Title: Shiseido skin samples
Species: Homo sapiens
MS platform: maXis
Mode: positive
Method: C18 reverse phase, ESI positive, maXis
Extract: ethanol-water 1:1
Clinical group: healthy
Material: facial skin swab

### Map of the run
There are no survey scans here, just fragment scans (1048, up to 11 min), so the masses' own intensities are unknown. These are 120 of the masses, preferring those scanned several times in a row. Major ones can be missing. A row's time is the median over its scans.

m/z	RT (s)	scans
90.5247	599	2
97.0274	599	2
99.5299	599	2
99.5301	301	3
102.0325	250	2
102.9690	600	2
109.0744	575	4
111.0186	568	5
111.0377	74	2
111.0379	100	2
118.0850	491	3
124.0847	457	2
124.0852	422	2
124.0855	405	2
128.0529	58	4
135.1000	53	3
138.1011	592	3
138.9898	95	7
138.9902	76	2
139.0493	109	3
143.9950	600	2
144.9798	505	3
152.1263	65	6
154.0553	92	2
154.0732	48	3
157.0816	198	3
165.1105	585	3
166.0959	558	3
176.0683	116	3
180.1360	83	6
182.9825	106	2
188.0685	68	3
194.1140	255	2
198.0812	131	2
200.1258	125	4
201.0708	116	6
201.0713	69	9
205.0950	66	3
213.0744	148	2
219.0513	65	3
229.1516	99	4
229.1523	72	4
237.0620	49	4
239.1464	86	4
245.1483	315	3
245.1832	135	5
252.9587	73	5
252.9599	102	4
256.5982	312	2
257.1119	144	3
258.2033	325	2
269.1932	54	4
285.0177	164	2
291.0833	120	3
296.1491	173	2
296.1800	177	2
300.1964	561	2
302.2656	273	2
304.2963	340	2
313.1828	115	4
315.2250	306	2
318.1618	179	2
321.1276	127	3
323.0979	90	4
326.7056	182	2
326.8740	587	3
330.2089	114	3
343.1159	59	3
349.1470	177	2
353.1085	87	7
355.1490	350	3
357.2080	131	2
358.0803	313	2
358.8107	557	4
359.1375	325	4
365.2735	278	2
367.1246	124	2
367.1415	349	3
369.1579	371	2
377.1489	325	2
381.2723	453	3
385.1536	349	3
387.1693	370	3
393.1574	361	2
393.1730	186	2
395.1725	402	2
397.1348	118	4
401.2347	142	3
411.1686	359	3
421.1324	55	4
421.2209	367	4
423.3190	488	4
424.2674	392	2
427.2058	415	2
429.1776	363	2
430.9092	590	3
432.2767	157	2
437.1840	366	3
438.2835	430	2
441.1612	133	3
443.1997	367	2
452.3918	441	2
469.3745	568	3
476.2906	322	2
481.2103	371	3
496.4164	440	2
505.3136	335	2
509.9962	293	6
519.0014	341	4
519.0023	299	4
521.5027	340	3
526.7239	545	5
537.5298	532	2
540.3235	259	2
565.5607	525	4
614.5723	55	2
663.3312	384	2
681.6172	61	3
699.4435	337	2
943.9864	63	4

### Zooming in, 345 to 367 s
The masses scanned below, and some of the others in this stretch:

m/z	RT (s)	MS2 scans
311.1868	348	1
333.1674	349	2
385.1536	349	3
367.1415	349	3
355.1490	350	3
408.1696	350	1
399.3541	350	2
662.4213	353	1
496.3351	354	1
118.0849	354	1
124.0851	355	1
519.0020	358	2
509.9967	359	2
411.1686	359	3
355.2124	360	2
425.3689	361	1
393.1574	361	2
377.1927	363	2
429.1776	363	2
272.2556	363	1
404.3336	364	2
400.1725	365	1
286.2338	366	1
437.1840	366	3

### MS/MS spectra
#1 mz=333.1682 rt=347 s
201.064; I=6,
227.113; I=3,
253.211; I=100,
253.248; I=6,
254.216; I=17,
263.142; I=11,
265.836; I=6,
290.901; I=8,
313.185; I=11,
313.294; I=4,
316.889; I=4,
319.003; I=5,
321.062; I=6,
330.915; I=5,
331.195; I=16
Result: Ion formula probably C14H30NaO5S+. This scan alone may not settle the call. Much of the strong signal is not assigned to this ion.

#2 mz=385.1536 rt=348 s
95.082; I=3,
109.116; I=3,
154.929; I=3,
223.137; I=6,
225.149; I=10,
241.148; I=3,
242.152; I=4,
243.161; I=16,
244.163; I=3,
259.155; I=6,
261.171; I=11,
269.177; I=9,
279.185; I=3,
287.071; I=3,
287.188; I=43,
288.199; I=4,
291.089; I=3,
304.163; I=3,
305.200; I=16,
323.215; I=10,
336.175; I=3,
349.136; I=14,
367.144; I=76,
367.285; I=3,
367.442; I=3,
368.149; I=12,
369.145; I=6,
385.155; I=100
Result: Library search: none. Tentative formulas, best first: C16H25N4O5S+, score 0.15. Neutral losses: H2O to 367.144.

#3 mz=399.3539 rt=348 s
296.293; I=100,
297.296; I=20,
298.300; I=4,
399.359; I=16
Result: Likely pendecamaine, CCCCCCCCCCCCCCCC(=O)NCCC[N+](C)(C)CC(=O)[O-] or a close isomer (C23H46N2O3, [M+H]+). (p = 0.80) Class: Carboxylic acids and derivatives.

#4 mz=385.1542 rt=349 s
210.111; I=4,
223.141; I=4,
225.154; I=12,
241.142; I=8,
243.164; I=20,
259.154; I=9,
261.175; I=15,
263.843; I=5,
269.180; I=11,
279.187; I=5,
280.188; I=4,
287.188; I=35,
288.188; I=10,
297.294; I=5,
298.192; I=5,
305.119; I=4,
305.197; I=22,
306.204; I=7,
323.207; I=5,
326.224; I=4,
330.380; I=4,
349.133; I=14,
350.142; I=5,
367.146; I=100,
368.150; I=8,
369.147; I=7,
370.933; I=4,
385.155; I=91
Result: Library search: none. Tentative formulas, best first: C15H31O7P2+, score 0.29. Neutral losses: H2O to 367.146, 2 H2O to 349.133, SO3 to 305.197.

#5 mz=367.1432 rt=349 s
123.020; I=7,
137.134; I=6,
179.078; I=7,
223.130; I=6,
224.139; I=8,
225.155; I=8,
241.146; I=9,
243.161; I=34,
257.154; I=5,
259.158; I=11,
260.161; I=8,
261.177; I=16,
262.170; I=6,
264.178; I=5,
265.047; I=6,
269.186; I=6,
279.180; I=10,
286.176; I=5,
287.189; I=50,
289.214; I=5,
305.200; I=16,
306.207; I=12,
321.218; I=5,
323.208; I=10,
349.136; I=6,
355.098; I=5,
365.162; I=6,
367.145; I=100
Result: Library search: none. No confident formula. Neutral losses: SO3 to 287.189. Fragments with one fitting formula: 137.134 C10H17+.

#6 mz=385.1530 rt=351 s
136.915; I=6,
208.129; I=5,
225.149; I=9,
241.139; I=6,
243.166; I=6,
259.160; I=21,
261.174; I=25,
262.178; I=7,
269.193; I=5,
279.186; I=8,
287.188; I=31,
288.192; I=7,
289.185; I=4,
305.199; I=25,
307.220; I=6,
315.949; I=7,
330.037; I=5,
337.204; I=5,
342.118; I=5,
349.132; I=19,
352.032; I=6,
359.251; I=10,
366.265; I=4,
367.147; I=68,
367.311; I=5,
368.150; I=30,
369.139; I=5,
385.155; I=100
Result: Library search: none. No confident formula. Neutral losses: 2 H2O to 349.132, SO3 to 305.199.

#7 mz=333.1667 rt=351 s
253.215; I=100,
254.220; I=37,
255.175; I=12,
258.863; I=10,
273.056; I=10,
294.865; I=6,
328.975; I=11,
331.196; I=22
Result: [M+Na]+ of C14H30O5S; a weak lead is C12-ae1s (tentative), CCCCCCCCCCCCOCCOS(=O)(=O)O or something close to it. (p = 0.57) Class: Organic sulfuric acids and derivatives. This scan alone may not settle the call.

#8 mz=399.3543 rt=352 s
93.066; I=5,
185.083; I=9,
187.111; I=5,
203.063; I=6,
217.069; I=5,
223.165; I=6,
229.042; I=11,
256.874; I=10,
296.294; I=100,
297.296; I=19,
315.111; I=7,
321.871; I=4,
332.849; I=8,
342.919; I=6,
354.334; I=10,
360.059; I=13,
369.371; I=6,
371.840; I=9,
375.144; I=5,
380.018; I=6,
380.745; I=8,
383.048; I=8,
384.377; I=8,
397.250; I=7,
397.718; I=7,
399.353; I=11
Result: Likely pendecamaine, CCCCCCCCCCCCCCCC(=O)NCCC[N+](C)(C)CC(=O)[O-] or a close isomer (C23H46N2O3, [M+H]+). This scan alone may not settle the call. (p = 0.76)

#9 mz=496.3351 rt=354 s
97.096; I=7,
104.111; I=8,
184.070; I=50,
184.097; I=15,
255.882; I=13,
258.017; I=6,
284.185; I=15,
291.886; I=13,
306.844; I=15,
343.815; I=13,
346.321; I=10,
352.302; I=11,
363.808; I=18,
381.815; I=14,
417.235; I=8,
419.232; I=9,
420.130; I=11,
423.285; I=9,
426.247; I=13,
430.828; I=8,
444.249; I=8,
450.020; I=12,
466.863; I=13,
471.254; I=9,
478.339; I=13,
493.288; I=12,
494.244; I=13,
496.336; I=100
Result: Ion formula probably C24H51NO7P+. This scan alone may not settle the call.

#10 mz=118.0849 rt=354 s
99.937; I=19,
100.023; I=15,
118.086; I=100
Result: Ion formula probably C5H12NO2+. This scan alone may not settle the call.

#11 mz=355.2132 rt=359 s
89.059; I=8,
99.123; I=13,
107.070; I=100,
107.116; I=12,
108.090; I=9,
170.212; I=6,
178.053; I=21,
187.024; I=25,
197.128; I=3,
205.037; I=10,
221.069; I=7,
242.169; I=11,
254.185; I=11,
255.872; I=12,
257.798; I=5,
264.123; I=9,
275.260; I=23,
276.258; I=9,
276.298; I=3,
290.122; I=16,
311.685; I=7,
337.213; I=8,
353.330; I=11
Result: [M+H]+ of C16H34O6S; a weak lead is 2-(2-dodecoxyethoxy)ethyl hydrogen sulfate, CCCCCCCCCCCCOCCOCCOS(=O)(=O)O or something close to it. (p = 0.69) Class: Organic sulfuric acids and derivatives. This scan alone may not settle the call.

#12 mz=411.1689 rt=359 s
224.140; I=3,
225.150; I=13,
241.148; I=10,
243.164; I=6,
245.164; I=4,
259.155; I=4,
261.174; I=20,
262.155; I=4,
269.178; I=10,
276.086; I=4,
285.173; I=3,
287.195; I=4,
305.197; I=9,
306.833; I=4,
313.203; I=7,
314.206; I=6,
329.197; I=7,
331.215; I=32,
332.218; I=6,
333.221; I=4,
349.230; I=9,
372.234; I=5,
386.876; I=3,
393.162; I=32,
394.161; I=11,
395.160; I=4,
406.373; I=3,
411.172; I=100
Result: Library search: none. Tentative formulas, best first: C18H27N4O5S+, score 0.09. Neutral losses: SO3 to 331.215.

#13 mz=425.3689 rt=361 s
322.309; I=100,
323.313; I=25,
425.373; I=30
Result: [M+H]+ of C25H48N2O3; a weak lead is CCCCCCCCC=CCCCCCCCC(=O)NCCC[N+](C)(C)CC(=O)[O-] or something close to it. (p = 0.69)

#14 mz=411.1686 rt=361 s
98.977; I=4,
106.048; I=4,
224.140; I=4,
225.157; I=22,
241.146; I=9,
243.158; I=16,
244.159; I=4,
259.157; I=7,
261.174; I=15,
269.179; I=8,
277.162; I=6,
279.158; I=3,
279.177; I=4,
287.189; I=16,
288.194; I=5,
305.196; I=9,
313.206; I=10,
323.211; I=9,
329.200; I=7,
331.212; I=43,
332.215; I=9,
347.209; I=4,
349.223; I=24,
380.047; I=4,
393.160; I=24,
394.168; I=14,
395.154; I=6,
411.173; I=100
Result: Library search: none. No confident formula. Neutral losses: H2O to 393.160, SO3 to 331.212. Fragments with one fitting formula: 106.048 C3H8NO3+.

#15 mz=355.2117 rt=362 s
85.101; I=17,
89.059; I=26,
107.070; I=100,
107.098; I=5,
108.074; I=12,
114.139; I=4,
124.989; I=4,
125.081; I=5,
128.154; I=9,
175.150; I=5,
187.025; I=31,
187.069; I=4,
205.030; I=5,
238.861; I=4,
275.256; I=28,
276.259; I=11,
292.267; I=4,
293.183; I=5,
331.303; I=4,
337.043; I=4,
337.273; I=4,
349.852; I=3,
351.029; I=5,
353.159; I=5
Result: Likely 2-(2-dodecoxyethoxy)ethyl hydrogen sulfate, CCCCCCCCCCCCOCCOCCOS(=O)(=O)O or a close isomer (C16H34O6S, [M+H]+). (p = 0.72) Class: Organic sulfuric acids and derivatives.

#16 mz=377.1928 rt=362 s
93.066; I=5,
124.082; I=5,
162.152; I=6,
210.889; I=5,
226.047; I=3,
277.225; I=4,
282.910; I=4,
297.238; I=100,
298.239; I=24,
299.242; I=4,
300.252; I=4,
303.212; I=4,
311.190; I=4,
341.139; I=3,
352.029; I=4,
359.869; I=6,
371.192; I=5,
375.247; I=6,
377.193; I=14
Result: Comes out with scan 15, and together they fit one molecule, C16H34O6S, as [M+H]+ there and [M+Na]+ here. So this ion is probably C16H34NaO6S+.
Ranked candidates for C16H34O6S [M+Na]+: 2-(2-dodecoxyethoxy)ethyl hydrogen sulfate, CCCCCCCCCCCCOCCOCCOS(=O)(=O)O (0.28) | not listed (0.72)

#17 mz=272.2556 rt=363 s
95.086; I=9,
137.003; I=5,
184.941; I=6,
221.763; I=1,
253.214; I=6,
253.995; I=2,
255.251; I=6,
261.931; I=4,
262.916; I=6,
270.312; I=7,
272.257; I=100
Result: Ion formula probably C16H34NO2+. This scan alone may not settle the call.

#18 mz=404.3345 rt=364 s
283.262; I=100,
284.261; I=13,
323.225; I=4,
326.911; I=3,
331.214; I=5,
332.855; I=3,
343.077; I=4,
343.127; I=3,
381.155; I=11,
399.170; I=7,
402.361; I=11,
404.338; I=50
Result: Fragments: 284.261 C17H34NO2+, 283.262 C18H35O2+. Ion C22H46NO5+, likely [M+NH4]+ of C22H42O5; structure open. (p = 0.79).
Ranked candidates for C22H42O5 [M+NH4]+: 2-(2-acetyloxyethoxy)ethyl hexadecanoate, CCCCCCCCCCCCCCCC(=O)OCCOCCOC(C)=O (0.50) | 2-(3-methoxy-3-oxopropoxy)ethyl hexadecanoate, CCCCCCCCCCCCCCCC(=O)OCCOCCC(=O)OC (0.07) | not listed (0.43)

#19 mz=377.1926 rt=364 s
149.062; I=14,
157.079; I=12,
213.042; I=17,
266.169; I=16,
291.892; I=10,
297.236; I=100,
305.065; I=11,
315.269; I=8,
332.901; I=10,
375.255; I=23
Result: Elutes with scan 15, and together they fit one molecule, C16H34O6S, as [M+H]+ there and [M+Na]+ here. So this ion is probably C16H34NaO6S+.

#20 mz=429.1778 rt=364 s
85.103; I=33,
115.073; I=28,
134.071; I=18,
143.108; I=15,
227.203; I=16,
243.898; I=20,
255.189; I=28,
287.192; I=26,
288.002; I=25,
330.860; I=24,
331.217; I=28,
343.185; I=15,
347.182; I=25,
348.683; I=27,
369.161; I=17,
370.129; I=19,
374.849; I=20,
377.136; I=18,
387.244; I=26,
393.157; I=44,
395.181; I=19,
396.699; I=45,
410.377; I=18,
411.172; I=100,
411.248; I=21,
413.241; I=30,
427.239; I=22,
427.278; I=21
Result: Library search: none. No confident formula. Neutral losses: 2 H2O to 393.157. Fragments with one fitting formula: 85.103 C6H13+.

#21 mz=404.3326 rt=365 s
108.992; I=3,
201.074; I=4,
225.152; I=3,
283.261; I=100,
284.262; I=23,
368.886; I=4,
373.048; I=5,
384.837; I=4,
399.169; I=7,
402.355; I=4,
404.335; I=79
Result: Ion C22H46NO5+, likely [M+NH4]+ of C22H42O5; structure open. This scan alone may not settle the call. (p = 0.78).
Ranked candidates for C22H42O5 [M+NH4]+: 2-(2-acetyloxyethoxy)ethyl hexadecanoate, CCCCCCCCCCCCCCCC(=O)OCCOCCOC(C)=O (0.36) | 2-(3-methoxy-3-oxopropoxy)ethyl hexadecanoate, CCCCCCCCCCCCCCCC(=O)OCCOCCC(=O)OC (0.05) | not listed (0.59)

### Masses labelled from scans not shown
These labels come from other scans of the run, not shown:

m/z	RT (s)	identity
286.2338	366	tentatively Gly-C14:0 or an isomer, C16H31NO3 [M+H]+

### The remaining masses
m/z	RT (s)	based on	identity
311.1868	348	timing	probably [M+H]+ of the molecule that gives 333.1674 (tentatively C12-ae1s (tentative) or an isomer), usually a lab contaminant
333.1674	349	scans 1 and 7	tentatively C12-ae1s (tentative) or an isomer, C14H30O5S [M+Na]+, usually a lab contaminant
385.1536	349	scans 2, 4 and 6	unassigned
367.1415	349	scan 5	unassigned
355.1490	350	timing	probably [M+2Na-H]+ of the molecule that gives 333.1674 (tentatively C12-ae1s (tentative) or an isomer), usually a lab contaminant
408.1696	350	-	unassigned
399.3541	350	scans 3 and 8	likely pendecamaine or an isomer, C23H46N2O3 [M+H]+, usually a lab contaminant
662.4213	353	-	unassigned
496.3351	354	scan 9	tentatively C24H51NO7P+
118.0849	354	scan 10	tentatively C5H12NO2+
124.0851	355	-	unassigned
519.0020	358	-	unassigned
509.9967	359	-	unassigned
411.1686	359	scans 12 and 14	unassigned
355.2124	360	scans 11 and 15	likely 2-(2-dodecoxyethoxy)ethyl hydrogen sulfate or an isomer, C16H34O6S [M+H]+, usually a lab contaminant
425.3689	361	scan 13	tentatively CCCCCCCCC=CCCCCCCCC(=O)NCCC[N+](C)(C)CC(=O)[O-] or an isomer, C25H48N2O3 [M+H]+, usually a lab contaminant
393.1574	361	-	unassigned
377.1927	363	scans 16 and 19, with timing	probably [M+Na]+ of the molecule that gives 355.2124 (likely 2-(2-dodecoxyethoxy)ethyl hydrogen sulfate or an isomer), usually a lab contaminant
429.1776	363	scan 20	unassigned
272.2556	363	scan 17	tentatively C16H34NO2+
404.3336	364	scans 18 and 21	probably C22H42O5 [M+NH4]+
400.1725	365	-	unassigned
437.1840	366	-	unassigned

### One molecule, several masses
- At 349 s, 3 masses probably come from one molecule, tentatively C12-ae1s (tentative) or an isomer (C14H30O5S), usually a lab contaminant: 333.1674 [M+Na]+, 311.1868 [M+H]+ and 355.1490 [M+2Na-H]+.
- At 360 s, 2 masses probably come from one molecule, likely 2-(2-dodecoxyethoxy)ethyl hydrogen sulfate or an isomer (C16H34O6S), usually a lab contaminant: 355.2124 [M+H]+ and 377.1927 [M+Na]+.